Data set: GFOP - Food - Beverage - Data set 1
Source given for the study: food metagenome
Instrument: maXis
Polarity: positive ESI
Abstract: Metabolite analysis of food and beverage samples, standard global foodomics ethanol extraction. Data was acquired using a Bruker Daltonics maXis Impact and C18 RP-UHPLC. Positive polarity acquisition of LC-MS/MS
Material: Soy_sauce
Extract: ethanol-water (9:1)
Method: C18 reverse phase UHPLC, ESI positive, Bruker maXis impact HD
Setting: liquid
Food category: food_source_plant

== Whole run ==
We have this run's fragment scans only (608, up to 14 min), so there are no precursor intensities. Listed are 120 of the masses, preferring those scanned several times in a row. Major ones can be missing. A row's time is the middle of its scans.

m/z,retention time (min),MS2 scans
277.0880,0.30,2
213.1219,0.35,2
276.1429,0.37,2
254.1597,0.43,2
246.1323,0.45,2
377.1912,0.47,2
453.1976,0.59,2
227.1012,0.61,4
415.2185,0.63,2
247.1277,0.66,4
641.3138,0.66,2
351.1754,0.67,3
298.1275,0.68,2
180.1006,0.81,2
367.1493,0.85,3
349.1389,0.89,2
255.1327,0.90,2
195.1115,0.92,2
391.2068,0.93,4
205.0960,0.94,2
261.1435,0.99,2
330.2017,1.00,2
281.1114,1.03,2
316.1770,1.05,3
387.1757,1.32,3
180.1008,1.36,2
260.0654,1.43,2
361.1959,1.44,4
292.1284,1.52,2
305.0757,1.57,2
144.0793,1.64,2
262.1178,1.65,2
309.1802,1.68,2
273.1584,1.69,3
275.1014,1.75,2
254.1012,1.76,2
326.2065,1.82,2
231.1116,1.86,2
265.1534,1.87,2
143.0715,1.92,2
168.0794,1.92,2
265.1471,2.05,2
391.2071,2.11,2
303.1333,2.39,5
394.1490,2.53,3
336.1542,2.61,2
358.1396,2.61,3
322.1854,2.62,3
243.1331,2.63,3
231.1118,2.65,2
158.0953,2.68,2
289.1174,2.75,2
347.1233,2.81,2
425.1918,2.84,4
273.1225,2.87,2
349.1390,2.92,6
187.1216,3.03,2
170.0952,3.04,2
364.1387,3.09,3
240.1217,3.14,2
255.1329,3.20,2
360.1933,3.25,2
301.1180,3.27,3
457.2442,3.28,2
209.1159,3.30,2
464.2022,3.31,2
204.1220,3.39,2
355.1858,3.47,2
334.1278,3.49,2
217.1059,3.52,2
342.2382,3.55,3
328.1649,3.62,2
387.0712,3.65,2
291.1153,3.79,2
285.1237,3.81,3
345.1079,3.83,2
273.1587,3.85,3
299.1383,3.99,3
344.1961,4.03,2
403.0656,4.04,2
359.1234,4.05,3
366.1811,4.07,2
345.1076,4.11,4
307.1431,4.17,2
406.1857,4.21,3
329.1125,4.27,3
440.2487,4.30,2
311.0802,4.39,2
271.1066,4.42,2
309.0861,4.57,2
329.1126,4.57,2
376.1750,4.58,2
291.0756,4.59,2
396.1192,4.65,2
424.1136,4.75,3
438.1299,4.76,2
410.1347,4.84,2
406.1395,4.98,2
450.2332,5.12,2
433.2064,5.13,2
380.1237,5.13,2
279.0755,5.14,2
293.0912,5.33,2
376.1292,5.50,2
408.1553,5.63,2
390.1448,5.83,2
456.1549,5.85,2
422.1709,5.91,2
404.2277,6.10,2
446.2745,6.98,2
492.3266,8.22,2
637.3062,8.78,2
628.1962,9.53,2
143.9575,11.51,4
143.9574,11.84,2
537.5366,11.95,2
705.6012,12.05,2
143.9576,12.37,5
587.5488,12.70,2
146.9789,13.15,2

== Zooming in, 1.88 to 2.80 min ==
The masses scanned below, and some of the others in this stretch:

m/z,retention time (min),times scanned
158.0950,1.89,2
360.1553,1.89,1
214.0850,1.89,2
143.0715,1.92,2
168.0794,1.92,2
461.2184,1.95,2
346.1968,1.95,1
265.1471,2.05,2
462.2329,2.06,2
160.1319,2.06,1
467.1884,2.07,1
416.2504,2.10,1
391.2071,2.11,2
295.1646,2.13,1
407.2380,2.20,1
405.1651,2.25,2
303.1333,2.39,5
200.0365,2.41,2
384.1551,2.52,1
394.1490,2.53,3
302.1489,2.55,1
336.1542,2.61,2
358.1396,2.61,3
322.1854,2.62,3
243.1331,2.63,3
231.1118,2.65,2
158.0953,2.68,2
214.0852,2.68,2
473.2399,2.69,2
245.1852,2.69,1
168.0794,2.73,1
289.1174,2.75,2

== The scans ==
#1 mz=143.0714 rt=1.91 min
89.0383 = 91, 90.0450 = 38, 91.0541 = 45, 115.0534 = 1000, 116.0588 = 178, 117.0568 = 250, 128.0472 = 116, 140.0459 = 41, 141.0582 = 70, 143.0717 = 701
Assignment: Small ions: 115.0534 C9H7+, 89.0383 C7H5+.

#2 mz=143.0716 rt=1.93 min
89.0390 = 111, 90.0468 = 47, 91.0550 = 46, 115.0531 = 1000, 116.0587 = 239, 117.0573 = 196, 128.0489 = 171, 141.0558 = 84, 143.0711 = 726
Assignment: Neutral losses: 3 H2O to 89.0390. Small ions: 128.0489 C9H6N+, 115.0531 C9H7+, 89.0390 C7H5+.

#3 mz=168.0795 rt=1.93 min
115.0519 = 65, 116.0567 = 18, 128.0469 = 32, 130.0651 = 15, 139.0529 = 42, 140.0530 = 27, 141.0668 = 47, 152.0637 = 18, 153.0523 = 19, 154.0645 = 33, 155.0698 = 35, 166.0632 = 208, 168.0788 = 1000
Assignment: Best ion formula, uncertain: C12H10N+. This scan alone may not settle the call.

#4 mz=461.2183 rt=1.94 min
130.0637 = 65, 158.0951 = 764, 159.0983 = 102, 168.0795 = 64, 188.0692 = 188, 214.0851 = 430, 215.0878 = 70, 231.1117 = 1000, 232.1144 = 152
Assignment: Composition C26H29N4O4+; not identified further. (p = 1.00).
Peak formulas, by exact mass: 231.1117: C13H15N2O2+; 214.0851: C13H12NO2+; 188.0692: C11H10NO2+; 168.0795: C12H10N+; 158.0951: C11H12N+; 130.0637: C9H8N+

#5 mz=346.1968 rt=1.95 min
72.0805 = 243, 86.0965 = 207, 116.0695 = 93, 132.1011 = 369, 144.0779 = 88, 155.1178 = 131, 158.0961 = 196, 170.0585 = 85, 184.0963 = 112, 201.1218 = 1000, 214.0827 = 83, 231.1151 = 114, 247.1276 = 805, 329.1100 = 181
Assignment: Best ion formula, uncertain: C15H28N3O6+. (p = 0.56).
Peak formulas, by exact mass: 247.1276: C10H19N2O5+ loss of C5H9NO; 201.1218: C9H17N2O3+; 184.0963: C9H14NO3+; 170.0585: C11H8NO+; 158.0961: C11H12N+; 155.1178: C8H15N2O+; 132.1011: C6H14NO2+; 116.0695: C5H10NO2+; 86.0965: C5H12N+; 72.0805: C4H10N+
Chance of each structure for C15H27N3O6 [M+H]+: Val-Asp-Ile, CCC(C)C(NC(=O)C(CC(=O)O)NC(=O)C(N)C(C)C)C(=O)O: 0.07; Leu-Asp-Val, CC(C)CC(N)C(=O)NC(CC(=O)O)C(=O)NC(C(=O)O)C(C)C: 0.07; Val-Asp-Leu, CC(C)CC(NC(=O)C(CC(=O)O)NC(=O)C(N)C(C)C)C(=O)O: 0.05; Asp-Ile-Val, CCC(C)C(NC(=O)C(N)CC(=O)O)C(=O)NC(C(=O)O)C(C)C: 0.05; Val-Glu-Val, CC(C)C(N)C(=O)NC(CCC(=O)O)C(=O)NC(C(=O)O)C(C)C: 0.04; other: 0.72

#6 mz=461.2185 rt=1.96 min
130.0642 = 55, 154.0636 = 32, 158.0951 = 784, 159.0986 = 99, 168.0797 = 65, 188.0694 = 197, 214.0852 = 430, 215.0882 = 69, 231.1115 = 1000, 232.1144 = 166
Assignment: Composition C26H29N4O4+; not identified further. (p = 1.00).
Peak formulas, by exact mass: 231.1115: C13H15N2O2+; 214.0852: C13H12NO2+; 188.0694: C11H10NO2+; 168.0797: C12H10N+; 158.0951: C11H12N+; 130.0642: C9H8N+

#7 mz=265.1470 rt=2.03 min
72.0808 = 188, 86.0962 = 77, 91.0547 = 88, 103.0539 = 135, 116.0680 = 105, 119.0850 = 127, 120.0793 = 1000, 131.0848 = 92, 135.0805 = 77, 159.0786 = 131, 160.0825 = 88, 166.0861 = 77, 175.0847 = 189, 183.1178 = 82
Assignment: Small ions: 131.0848 C10H11+, 120.0793 C8H10N+, 119.0850 C9H11+, 103.0539 C8H7+, 86.0962 C5H12N+, 72.0808 C4H10N+. Often a marker: 120.0793 (phenylalanine immonium); isomers are possible. Candidate ion formulas, none certain: C13H21N4S+ 0.09.

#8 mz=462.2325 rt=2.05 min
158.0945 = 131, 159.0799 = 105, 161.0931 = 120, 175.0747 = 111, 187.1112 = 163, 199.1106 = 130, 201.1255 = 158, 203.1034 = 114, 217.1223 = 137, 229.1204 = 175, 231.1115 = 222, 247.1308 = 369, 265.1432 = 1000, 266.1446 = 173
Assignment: Composition C21H36NO10+; not identified further. (p = 0.99). Likely class: Prenol lipids.
Peak formulas, by exact mass: 247.1308: C15H19O3+; 229.1204: C15H17O2+; 201.1255: C14H17O+; 199.1106: C14H15O+; 187.1112: C13H15O+; 175.0747: C11H11O2+; 159.0799: C11H11O+; 158.0945: C11H12N+

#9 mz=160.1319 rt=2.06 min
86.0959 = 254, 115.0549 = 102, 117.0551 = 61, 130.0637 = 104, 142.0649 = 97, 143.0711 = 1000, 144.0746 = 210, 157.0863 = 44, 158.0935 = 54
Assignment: Small ions: 86.0959 C5H12N+. Often a marker: 86.0959 (leucine or isoleucine immonium); isomers are possible.

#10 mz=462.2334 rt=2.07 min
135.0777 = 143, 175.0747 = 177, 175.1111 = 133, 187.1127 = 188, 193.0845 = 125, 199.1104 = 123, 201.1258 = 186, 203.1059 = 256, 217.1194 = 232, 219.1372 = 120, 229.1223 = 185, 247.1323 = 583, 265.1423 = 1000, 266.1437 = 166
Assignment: Likely formula C21H32O10 ([M+NH4]+, ion C21H36NO10+). (p = 0.97).
Peak formulas, by exact mass: 265.1423: C15H21O4+; 247.1323: C15H19O3+; 219.1372: C14H19O2+; 217.1194: C14H17O2+; 203.1059: C13H15O2+; 201.1258: C14H17O+; 199.1104: C14H15O+; 193.0845: C11H13O3+; 175.1111: C12H15O+; 175.0747: C11H11O2+
Chance of each structure for C21H32O10 [M+NH4]+: dihydrophaseic acid 4-O-glucoside, CC(C=CC1(O)C2(C)COC1(C)CC(OC1OC(CO)C(O)C(O)C1O)C2)=CC(=O)O: 0.27; CC1C2(OC3OC(CO)C(O)C(O)C3O)CC34CC(=O)OC3(CC(O)C4C)C1(C)CO2: 0.05; other: 0.68

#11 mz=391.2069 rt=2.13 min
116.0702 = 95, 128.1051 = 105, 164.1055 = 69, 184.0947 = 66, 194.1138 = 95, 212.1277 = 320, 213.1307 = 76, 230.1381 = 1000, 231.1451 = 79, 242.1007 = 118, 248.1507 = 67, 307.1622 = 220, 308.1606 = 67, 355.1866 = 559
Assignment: Likely formula C17H30N2O8 ([M+H]+, ion C17H31N2O8+). (p = 0.91). Likely class: Carboxylic acids and derivatives.
Peak formulas, by exact mass: 307.1622: C16H23N2O4+; 242.1007: C11H16NO5+; 230.1381: C11H20NO4+; 212.1277: C11H18NO3+; 184.0947: C9H14NO3+; 164.1055: C10H14NO+; 128.1051: C7H14NO+; 116.0702: C5H10NO2+
Chance of each structure for C17H30N2O8 [M+H]+: CC(C)CC(NCC(=O)C(O)C(O)C(O)CO)C(=O)N1CCCC1C(=O)O (in silico): 0.17; CCC(C)C(NCC(=O)C(O)C(O)C(O)CO)C(=O)N1CCCC1C(=O)O (in silico): 0.03; other: 0.80

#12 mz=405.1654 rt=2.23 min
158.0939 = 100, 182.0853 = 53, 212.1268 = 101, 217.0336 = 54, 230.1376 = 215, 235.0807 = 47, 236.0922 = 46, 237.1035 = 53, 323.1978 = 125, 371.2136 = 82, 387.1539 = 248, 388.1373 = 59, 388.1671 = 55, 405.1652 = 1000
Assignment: Neutral losses: NH3 to 388.1373, H2O to 387.1539.

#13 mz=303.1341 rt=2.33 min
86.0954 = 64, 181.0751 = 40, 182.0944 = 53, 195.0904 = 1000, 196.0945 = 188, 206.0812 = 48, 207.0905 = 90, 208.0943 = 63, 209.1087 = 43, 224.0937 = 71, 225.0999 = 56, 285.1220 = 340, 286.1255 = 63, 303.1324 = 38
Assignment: [M+H]+ of C16H18N2O4; best candidate, uncertain: Aspergillspin B, OCC(O)C(O)CC(O)c1nccc2c1[nH]c1ccccc12. (p = 0.62).
Peak formulas, by exact mass: 303.1324: precursor; 285.1220: C16H17N2O3+ loss of H2O; 225.0999: C14H13N2O+ loss of C2H6O3; 208.0943: C11H14NO3+ loss of C5H5NO; 207.0905: C14H11N2+; 195.0904: C13H11N2+; 182.0944: C13H12N+; 86.0954: C5H12N+
Chance of each structure for C16H18N2O4 [M+H]+: Aspergillspin B, OCC(O)C(O)CC(O)c1nccc2c1[nH]c1ccccc12: 0.62; other: 0.38

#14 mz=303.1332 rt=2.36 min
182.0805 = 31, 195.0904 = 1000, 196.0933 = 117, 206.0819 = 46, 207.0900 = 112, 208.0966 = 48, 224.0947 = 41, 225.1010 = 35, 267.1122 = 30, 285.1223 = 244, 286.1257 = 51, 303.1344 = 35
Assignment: [M+H]+ of C16H18N2O4; best candidate, uncertain: Aspergillspin B, OCC(O)C(O)CC(O)c1nccc2c1[nH]c1ccccc12. (p = 0.63). Likely class: Harmala alkaloids.
Peak formulas, by exact mass: 303.1344: precursor; 285.1223: C16H17N2O3+ loss of H2O; 208.0966: C11H14NO3+ loss of C5H5NO; 207.0900: C14H11N2+; 195.0904: C13H11N2+
Chance of each structure for C16H18N2O4 [M+H]+: Aspergillspin B, OCC(O)C(O)CC(O)c1nccc2c1[nH]c1ccccc12: 0.63; other: 0.37

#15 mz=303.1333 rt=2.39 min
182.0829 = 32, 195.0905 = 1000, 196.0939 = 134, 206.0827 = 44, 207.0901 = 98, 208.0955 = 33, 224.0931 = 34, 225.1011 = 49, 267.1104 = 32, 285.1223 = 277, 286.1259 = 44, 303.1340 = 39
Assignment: [M+H]+ of C16H18N2O4; best candidate, uncertain: Aspergillspin B, OCC(O)C(O)CC(O)c1nccc2c1[nH]c1ccccc12. (p = 0.63). Likely class: Harmala alkaloids.
Peak formulas, by exact mass: 303.1340: precursor; 285.1223: C16H17N2O3+ loss of H2O; 225.1011: C14H13N2O+ loss of C2H6O3; 207.0901: C14H11N2+; 195.0905: C13H11N2+
Chance of each structure for C16H18N2O4 [M+H]+: Aspergillspin B, OCC(O)C(O)CC(O)c1nccc2c1[nH]c1ccccc12: 0.63; other: 0.37

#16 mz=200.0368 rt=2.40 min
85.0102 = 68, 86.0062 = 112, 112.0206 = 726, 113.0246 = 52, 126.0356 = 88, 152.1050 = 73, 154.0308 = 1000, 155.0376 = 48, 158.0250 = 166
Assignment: Likely formula C8H9NO3S ([M+H]+, ion C8H10NO3S+). (p = 0.97). Likely class: Carboxylic acids and derivatives.
Peak formulas, by exact mass: 158.0250: C6H8NO2S+ loss of C2H2O; 154.0308: C7H8NOS+ loss of CH2O2; 126.0356: C6H8NS+ loss of C2H2O3; 112.0206: C5H6NS+ loss of C3H4O3; 86.0062: C3H4NS+; 85.0102: C4H5S+

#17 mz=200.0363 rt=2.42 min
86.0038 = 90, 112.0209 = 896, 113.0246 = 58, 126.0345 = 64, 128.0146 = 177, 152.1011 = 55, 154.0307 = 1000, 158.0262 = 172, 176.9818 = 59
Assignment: Likely formula C8H9NO3S ([M+H]+, ion C8H10NO3S+). (p = 0.97). Likely class: Carboxylic acids and derivatives.
Peak formulas, by exact mass: 158.0262: C6H8NO2S+ loss of C2H2O; 154.0307: C7H8NOS+ loss of CH2O2; 128.0146: C5H6NOS+ loss of C3H4O2; 112.0209: C5H6NS+ loss of C3H4O3

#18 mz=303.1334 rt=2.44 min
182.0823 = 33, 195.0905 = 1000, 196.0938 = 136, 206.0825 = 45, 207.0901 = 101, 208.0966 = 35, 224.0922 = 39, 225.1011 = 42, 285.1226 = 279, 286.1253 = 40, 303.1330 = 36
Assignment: [M+H]+ of C16H18N2O4; best candidate, uncertain: Aspergillspin B, OCC(O)C(O)CC(O)c1nccc2c1[nH]c1ccccc12. (p = 0.63). Likely class: Harmala alkaloids.
Peak formulas, by exact mass: 303.1330: precursor; 285.1226: C16H17N2O3+ loss of H2O; 225.1011: C14H13N2O+ loss of C2H6O3; 207.0901: C14H11N2+; 195.0905: C13H11N2+
Chance of each structure for C16H18N2O4 [M+H]+: Aspergillspin B, OCC(O)C(O)CC(O)c1nccc2c1[nH]c1ccccc12: 0.63; other: 0.37

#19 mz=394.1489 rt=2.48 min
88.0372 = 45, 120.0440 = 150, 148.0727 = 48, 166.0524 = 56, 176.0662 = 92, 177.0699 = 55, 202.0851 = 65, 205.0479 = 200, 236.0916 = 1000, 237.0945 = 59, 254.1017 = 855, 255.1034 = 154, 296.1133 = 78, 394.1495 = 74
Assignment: Best ion formula, uncertain: C19H24NO8+. (p = 0.50).
Peak formulas, by exact mass: 394.1495: precursor; 254.1017: C12H16NO5+; 205.0479: C11H9O4+; 202.0851: C12H12NO2+; 120.0440: C7H6NO+

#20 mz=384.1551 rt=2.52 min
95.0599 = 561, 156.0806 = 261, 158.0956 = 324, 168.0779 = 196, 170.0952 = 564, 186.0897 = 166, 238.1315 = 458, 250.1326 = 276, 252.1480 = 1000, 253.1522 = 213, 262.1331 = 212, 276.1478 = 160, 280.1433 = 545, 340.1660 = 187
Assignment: Reads as calcium adduct ion (CaC16H28N2O6+). (p = 0.57)

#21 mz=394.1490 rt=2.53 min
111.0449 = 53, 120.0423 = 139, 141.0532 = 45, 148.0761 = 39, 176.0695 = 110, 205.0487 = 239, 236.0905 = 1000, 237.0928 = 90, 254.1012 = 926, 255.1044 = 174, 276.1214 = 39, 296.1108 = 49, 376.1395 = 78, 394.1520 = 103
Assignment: Best ion formula, uncertain: C19H24NO8+. (p = 0.50).
Peak formulas, by exact mass: 296.1108: C14H18NO6+ loss of C5H6O2; 254.1012: C12H16NO5+; 236.0905: C12H14NO4+; 205.0487: C11H9O4+; 176.0695: C10H10NO2+; 141.0532: C7H9O3+; 120.0423: C7H6NO+

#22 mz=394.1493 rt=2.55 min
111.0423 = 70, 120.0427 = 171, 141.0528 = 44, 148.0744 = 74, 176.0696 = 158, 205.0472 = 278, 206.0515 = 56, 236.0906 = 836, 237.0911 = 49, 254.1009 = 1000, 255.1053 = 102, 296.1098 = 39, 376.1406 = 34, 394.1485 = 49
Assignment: Best ion formula, uncertain: C19H24NO8+. (p = 0.50).
Peak formulas, by exact mass: 394.1485: precursor; 254.1009: C12H16NO5+; 236.0906: C12H14NO4+; 205.0472: C11H9O4+; 176.0696: C10H10NO2+; 148.0744: C9H10NO+; 141.0528: C7H9O3+; 120.0427: C7H6NO+; 111.0423: C6H7O2+

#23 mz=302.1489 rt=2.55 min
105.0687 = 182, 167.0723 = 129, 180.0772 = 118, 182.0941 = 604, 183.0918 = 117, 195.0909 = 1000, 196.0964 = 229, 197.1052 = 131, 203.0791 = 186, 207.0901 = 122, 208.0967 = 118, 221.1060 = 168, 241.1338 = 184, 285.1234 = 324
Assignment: Likely formula C16H19N3O3 ([M+H]+, ion C16H20N3O3+). (p = 0.72).
Peak formulas, by exact mass: 221.1060: C15H13N2+; 208.0967: C14H12N2+•; 207.0901: C14H11N2+; 203.0791: C11H11N2O2+ loss of C5H9NO; 197.1052: C13H13N2+; 195.0909: C13H11N2+; 182.0941: C13H12N+; 180.0772: C10H12O3+•; 167.0723: C12H9N+•; 105.0687: C8H9+

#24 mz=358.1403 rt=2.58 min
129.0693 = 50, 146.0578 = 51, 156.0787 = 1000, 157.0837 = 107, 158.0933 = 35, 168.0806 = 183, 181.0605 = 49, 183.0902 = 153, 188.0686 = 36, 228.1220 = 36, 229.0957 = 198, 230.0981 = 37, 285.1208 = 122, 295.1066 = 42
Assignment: Best ion formula, uncertain: C18H20N3O5+. (p = 0.59).
Peak formulas, by exact mass: 295.1066: C17H15N2O3+ loss of CH5NO2; 285.1208: C16H17N2O3+ loss of C2H3NO2; 229.0957: C13H13N2O2+; 183.0902: C12H11N2+; 181.0605: C8H9N2O3+; 168.0806: C12H10N+; 156.0787: C11H10N+; 146.0578: C9H8NO+; 129.0693: C10H9+

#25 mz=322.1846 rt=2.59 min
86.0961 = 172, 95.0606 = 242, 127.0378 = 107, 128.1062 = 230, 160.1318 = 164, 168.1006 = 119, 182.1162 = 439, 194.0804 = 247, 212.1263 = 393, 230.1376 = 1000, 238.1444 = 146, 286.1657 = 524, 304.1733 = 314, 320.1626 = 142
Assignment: Likely formula C14H27NO7 ([M+H]+, ion C14H28NO7+). (p = 0.93).
Peak formulas, by exact mass: 304.1733: C14H26NO6+ loss of H2O; 230.1376: C11H20NO4+ loss of C3H8O3; 212.1263: C11H18NO3+; 168.1006: C9H14NO2+; 160.1318: C8H18NO2+; 128.1062: C7H14NO+; 127.0378: C6H7O3+; 86.0961: C5H12N+
Chance of each structure for C14H27NO7 [M+H]+: CCOC(=O)C(CC(C)C)NCC(=O)C(O)C(O)C(O)CO (in silico): 0.10; other: 0.90

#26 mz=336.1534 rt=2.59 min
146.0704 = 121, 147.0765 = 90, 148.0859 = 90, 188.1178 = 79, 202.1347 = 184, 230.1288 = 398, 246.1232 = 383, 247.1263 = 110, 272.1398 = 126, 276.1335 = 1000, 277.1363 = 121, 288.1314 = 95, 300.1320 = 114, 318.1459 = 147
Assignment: Neutral losses: 2 H2O to 300.1320. Candidate ion formulas, none certain: C16H22N3O5+ 0.79. The first would be C16H21N3O5 as [M+H]+. Assuming C16H22N3O5+: assigned product ions: 300.1320 C16H18N3O3+, 288.1314 C15H18N3O3+, 148.0859 C8H10N3+, 146.0704 C8H8N3+.

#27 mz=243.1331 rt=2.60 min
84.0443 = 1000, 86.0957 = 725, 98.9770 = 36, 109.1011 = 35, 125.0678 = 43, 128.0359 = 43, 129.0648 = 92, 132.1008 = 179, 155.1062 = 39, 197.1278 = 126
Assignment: Composition C11H19N2O4+; not identified further. (p = 1.00).
Peak formulas, by exact mass: 197.1278: C10H17N2O2+ loss of CH2O2; 132.1008: C6H14NO2+; 129.0648: C5H9N2O2+; 86.0957: C5H12N+; 84.0443: C4H6NO+

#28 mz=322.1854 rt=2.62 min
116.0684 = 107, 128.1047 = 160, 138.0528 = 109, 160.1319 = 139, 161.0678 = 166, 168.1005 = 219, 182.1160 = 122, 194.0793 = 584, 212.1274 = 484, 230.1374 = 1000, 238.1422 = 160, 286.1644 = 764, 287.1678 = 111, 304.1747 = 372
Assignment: Likely formula C14H27NO7 ([M+H]+, ion C14H28NO7+). (p = 0.95). Likely class: Carboxylic acids and derivatives.
Peak formulas, by exact mass: 304.1747: C14H26NO6+ loss of H2O; 286.1644: C14H24NO5+ loss of 2 H2O; 238.1422: C13H20NO3+; 230.1374: C11H20NO4+ loss of C3H8O3; 212.1274: C11H18NO3+; 168.1005: C9H14NO2+; 160.1319: C8H18NO2+; 138.0528: C7H8NO2+
Chance of each structure for C14H27NO7 [M+H]+: CCOC(=O)C(CC(C)C)NCC(=O)C(O)C(O)C(O)CO (in silico): 0.10; other: 0.90

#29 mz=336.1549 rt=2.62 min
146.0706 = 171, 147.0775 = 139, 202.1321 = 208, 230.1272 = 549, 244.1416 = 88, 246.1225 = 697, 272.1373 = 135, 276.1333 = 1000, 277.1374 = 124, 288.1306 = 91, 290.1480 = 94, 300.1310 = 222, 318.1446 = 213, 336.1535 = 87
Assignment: Neutral losses: H2O to 318.1446, C2H4O2 to 276.1333, CH2O2 + H2O to 272.1373. Candidate ion formulas, none certain: C16H22N3O5+ 0.56. The first would be C16H21N3O5 as [M+H]+. Assuming C16H22N3O5+: fragment formulas: 300.1310 C16H18N3O3+, 290.1480 C15H20N3O3+, 288.1306 C15H18N3O3+, 272.1373 C15H18N3O2+, 246.1225 C13H16N3O2+, 244.1416 C14H18N3O+, 230.1272 C13H16N3O+, 202.1321 C12H16N3+, 146.0706 C8H8N3+.

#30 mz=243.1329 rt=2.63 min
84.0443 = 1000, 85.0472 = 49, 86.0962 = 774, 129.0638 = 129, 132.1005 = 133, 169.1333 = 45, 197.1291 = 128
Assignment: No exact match. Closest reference: Pyroglutamylvaline, CC(C)C(NC(=O)C1CCC(=O)N1)C(=O)O ([M+H]+ 229.1183), shifted by +14.0157 (+CH2). So [M+H]+ of C11H18N2O4. Reads as one more CH2 (methylated form or homolog). The scaffold is a hypothesis.
Peak formulas, by exact mass: 169.1333: C9H17N2O+ loss of C2H2O3; 132.1005: C6H14NO2+; 129.0638: C5H9N2O2+; 86.0962: C5H12N+; 84.0443: C4H6NO+

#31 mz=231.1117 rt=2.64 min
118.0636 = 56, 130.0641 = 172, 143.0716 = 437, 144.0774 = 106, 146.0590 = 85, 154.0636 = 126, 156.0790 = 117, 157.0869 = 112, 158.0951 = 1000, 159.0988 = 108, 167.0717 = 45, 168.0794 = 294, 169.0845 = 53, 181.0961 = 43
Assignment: Neutral formula C13H14N2O2 ([M+H]+); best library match Tetrahydroharman-3-carboxylic acid, SMILES c12ccccc1c1c([nH]2)C(C)NC(C(=O)O)C1.
Peak formulas, by exact mass: 168.0794: C12H10N+ loss of CH5NO2; 158.0951: C11H12N+ loss of C2H3NO2; 157.0869: C11H11N+•; 156.0790: C11H10N+ loss of C2H5NO2; 154.0636: C11H8N+ loss of C2H7NO2; 146.0590: C9H8NO+ loss of C4H7NO; 143.0716: C10H9N+•; 130.0641: C9H8N+ indolylmethyl (quinolinium); 118.0636: C8H8N+

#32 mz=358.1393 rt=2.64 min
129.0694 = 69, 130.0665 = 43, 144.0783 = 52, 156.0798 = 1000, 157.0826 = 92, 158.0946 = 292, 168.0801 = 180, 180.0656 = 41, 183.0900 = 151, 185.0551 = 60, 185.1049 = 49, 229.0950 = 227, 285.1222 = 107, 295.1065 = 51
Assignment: Neutral losses: C5H7NO3 to 229.0950. Small ions: 158.0946 C11H12N+, 156.0798 C11H10N+, 129.0694 C10H9+. Candidate ion formulas, none certain: C18H20N3O5+ 0.47.

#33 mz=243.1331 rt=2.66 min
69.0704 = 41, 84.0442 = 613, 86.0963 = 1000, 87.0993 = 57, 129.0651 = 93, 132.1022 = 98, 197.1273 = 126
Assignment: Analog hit: Pyroglutamylvaline | CC(C)C(NC(=O)C1CCC(=O)N1)C(=O)O | [M+H]+ | delta +14.0157 | +CH2. Formula C11H18N2O4, [M+H]+. Likely change: one more CH2 (methylated form or homolog). The formula is firmer than the structure.
Peak formulas, by exact mass: 197.1273: C10H17N2O2+ loss of CH2O2; 129.0651: C5H9N2O2+; 86.0963: C5H12N+; 84.0442: C4H6NO+; 69.0704: C5H9+

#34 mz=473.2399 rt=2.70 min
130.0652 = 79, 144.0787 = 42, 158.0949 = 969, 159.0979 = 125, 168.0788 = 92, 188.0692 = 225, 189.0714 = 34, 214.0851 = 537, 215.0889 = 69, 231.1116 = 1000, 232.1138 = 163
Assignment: Small ions: 158.0949 C11H12N+, 130.0652 C9H8N+.

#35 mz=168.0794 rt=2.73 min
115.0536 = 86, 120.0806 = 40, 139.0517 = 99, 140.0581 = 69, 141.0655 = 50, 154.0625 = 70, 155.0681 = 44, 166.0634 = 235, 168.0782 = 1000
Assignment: Composition C12H10N+; not identified further.

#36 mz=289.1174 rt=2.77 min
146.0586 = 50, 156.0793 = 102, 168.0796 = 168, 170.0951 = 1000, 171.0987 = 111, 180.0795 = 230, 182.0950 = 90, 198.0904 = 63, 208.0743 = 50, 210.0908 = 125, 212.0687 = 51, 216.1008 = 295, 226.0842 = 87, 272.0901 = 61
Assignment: Likely formula C15H16N2O4 ([M+H]+, ion C15H17N2O4+). (p = 0.99).
Peak formulas, by exact mass: 272.0901: C15H14NO4+ loss of NH3; 226.0842: C14H12NO2+ loss of CH5NO2; 216.1008: C13H14NO2+ loss of C2H3NO2; 212.0687: C13H10NO2+ loss of C2H7NO2; 210.0908: C14H12NO+ loss of CH5NO3; 208.0743: C14H10NO+; 198.0904: C13H12NO+ loss of C2H5NO3; 182.0950: C13H12N+; 180.0795: C13H10N+; 170.0951: C12H12N+; 168.0796: C12H10N+; 156.0793: C11H10N+; 146.0586: C9H8NO+
Chance of each structure for C15H16N2O4 [M+H]+: O=C(O)CCC1NC(C(=O)O)Cc2c1[nH]c1ccccc21: 0.49; O=C(O)CCC1(C(=O)O)NCCc2c1[nH]c1ccccc21: 0.09; other: 0.42

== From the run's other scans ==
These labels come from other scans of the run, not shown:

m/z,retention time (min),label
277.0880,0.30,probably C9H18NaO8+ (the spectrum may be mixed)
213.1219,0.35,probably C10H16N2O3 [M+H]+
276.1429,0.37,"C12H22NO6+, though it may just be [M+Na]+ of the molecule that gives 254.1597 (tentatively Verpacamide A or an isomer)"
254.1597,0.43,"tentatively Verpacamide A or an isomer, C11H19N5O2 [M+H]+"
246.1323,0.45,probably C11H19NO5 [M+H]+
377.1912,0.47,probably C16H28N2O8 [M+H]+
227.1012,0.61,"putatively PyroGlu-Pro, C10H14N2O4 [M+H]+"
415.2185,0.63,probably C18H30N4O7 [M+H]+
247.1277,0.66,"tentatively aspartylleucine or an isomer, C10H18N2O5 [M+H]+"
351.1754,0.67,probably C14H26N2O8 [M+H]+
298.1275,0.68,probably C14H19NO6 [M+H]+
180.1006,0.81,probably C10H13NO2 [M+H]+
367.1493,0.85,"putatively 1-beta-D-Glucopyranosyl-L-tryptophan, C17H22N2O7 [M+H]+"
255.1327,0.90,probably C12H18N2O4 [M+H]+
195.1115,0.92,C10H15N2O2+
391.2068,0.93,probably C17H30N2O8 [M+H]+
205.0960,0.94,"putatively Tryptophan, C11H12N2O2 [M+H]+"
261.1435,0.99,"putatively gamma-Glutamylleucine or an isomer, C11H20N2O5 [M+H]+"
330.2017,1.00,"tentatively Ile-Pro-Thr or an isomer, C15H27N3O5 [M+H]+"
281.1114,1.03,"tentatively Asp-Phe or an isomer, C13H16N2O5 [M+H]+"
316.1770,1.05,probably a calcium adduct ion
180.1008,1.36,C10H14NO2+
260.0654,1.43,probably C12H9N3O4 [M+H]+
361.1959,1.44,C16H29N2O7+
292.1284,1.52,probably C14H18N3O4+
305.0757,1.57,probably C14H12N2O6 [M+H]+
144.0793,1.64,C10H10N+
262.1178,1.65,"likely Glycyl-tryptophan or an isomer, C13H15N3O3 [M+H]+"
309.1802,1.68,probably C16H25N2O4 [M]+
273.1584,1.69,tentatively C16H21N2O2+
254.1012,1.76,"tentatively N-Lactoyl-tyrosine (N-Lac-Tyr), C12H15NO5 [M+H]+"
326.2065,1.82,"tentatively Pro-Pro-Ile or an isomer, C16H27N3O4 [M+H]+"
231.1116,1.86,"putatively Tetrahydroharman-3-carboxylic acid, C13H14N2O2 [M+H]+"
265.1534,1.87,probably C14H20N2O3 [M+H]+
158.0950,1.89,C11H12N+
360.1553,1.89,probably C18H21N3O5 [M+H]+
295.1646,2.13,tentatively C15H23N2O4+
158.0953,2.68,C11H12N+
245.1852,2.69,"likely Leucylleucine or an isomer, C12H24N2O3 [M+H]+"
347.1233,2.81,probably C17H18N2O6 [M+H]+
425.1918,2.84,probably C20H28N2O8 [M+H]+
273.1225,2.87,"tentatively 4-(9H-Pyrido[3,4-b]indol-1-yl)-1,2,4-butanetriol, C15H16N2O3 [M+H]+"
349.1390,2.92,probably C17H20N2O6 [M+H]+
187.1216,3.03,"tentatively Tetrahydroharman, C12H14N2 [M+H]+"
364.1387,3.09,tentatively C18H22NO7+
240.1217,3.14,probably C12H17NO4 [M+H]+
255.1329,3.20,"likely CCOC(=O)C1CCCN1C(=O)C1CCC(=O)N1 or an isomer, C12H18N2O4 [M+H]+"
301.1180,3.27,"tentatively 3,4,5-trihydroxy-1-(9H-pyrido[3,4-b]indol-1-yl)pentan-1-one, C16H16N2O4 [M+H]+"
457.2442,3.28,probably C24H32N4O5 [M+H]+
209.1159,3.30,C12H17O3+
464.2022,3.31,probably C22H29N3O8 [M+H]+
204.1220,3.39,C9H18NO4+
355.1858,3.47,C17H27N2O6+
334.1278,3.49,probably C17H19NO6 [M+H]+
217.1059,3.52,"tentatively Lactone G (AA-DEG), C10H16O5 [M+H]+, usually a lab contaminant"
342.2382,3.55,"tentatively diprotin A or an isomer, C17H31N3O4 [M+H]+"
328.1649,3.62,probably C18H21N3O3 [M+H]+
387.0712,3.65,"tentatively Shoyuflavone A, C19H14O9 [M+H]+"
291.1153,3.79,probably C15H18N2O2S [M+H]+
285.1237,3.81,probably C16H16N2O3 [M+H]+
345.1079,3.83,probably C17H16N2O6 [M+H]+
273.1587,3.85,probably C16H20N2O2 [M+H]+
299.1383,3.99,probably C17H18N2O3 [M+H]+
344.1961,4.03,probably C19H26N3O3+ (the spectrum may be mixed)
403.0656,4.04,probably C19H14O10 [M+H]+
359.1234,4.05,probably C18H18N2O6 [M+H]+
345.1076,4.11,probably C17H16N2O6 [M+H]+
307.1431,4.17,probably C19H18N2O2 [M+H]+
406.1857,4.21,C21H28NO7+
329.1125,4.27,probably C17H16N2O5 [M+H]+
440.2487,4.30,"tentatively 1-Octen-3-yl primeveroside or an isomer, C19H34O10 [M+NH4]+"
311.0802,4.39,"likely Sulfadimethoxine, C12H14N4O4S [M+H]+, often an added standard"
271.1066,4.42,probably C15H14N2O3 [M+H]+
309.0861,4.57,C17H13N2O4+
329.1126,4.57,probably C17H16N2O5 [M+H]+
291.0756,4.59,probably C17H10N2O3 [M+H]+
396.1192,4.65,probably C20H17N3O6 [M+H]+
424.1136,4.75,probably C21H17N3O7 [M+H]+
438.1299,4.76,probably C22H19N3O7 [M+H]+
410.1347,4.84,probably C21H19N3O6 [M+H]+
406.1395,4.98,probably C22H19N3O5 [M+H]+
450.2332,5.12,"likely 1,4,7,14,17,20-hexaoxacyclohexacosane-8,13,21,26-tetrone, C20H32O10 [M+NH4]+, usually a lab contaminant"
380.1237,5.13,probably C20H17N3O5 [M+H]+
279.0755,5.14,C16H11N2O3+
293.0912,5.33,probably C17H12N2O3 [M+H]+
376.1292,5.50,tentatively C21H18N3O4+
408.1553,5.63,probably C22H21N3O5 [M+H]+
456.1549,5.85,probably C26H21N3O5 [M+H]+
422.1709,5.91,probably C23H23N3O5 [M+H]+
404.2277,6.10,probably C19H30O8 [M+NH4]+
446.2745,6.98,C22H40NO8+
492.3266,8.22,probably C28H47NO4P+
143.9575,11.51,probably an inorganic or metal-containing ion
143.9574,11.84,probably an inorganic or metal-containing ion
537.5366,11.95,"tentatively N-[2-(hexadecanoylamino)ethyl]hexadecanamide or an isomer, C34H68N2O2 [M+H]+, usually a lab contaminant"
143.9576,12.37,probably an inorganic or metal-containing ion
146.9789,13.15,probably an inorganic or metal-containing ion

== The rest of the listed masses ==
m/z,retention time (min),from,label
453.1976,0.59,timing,probably [2M+H]+ of the molecule that gives 227.1012 (putatively PyroGlu-Pro)
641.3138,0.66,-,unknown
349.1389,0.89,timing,probably [M+H-H2O]+ of the molecule that gives 367.1493 (putatively 1-beta-D-Glucopyranosyl-L-tryptophan)
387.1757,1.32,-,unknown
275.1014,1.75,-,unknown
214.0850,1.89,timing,probably [M+H-NH3]+ of the molecule that gives 231.1116 (putatively Tetrahydroharman-3-carboxylic acid)
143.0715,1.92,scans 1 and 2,unknown
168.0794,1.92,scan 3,tentatively C12H10N+
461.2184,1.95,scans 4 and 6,C26H29N4O4+
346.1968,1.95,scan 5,tentatively C15H28N3O6+
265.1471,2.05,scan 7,unknown
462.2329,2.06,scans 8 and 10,probably C21H32O10 [M+NH4]+
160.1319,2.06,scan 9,unknown
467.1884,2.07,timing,probably [M+Na]+ of the molecule that gives 462.2329 (C21H32O10)
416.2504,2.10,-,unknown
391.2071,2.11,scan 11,probably C17H30N2O8 [M+H]+
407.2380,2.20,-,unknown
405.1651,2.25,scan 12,unknown
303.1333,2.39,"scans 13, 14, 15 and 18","tentatively Aspergillspin B, C16H18N2O4 [M+H]+"
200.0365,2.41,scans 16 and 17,probably C8H9NO3S [M+H]+
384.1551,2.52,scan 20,probably a calcium adduct ion
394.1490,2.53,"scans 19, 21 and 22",tentatively C19H24NO8+
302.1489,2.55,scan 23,probably C16H19N3O3 [M+H]+
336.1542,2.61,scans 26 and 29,unknown
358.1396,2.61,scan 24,tentatively C18H20N3O5+
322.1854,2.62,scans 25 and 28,probably C14H27NO7 [M+H]+
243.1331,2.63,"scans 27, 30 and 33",probably C11H18N2O4 [M+H]+
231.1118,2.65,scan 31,"putatively Tetrahydroharman-3-carboxylic acid, C13H14N2O2 [M+H]+"
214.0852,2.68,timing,probably [M+H-NH3]+ of the molecule that gives 231.1118 (putatively Tetrahydroharman-3-carboxylic acid)
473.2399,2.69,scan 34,unknown
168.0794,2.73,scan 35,probably C12H10N+
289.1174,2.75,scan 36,probably C15H16N2O4 [M+H]+
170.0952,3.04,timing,probably [M+H-NH3]+ of the molecule that gives 187.1216 (tentatively Tetrahydroharman)
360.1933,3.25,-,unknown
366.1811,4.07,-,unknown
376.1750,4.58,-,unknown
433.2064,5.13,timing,"probably [M+H]+ of the molecule that gives 450.2332 (C20H32O10), usually a lab contaminant"
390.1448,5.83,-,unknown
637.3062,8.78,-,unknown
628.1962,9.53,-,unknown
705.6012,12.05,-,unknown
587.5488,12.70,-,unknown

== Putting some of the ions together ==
- At 0.61 min, 2 masses probably come from one molecule, putatively PyroGlu-Pro (C10H14N2O4): 227.1012 [M+H]+ and 453.1976 [2M+H]+.
- At 0.85 min, 2 masses probably come from one molecule, putatively 1-beta-D-Glucopyranosyl-L-tryptophan (C17H22N2O7): 367.1493 [M+H]+ and 349.1389 [M+H-H2O]+.
- At 1.86 min, 2 masses probably come from one molecule, putatively Tetrahydroharman-3-carboxylic acid (C13H14N2O2): 231.1116 [M+H]+ and 214.0850 [M+H-NH3]+.
- At 2.06 min, 2 masses probably come from one molecule, C21H32O10: 462.2329 [M+NH4]+ and 467.1884 [M+Na]+.
- At 2.65 min, 2 masses probably come from one molecule, putatively Tetrahydroharman-3-carboxylic acid (C13H14N2O2): 231.1118 [M+H]+ and 214.0852 [M+H-NH3]+.
- At 3.03 min, 2 masses probably come from one molecule, tentatively Tetrahydroharman (C12H14N2): 187.1216 [M+H]+ and 170.0952 [M+H-NH3]+.
- At 5.12 min, 2 masses probably come from one molecule, likely 1,4,7,14,17,20-hexaoxacyclohexacosane-8,13,21,26-tetrone (C20H32O10), usually a lab contaminant: 450.2332 [M+NH4]+ and 433.2064 [M+H]+.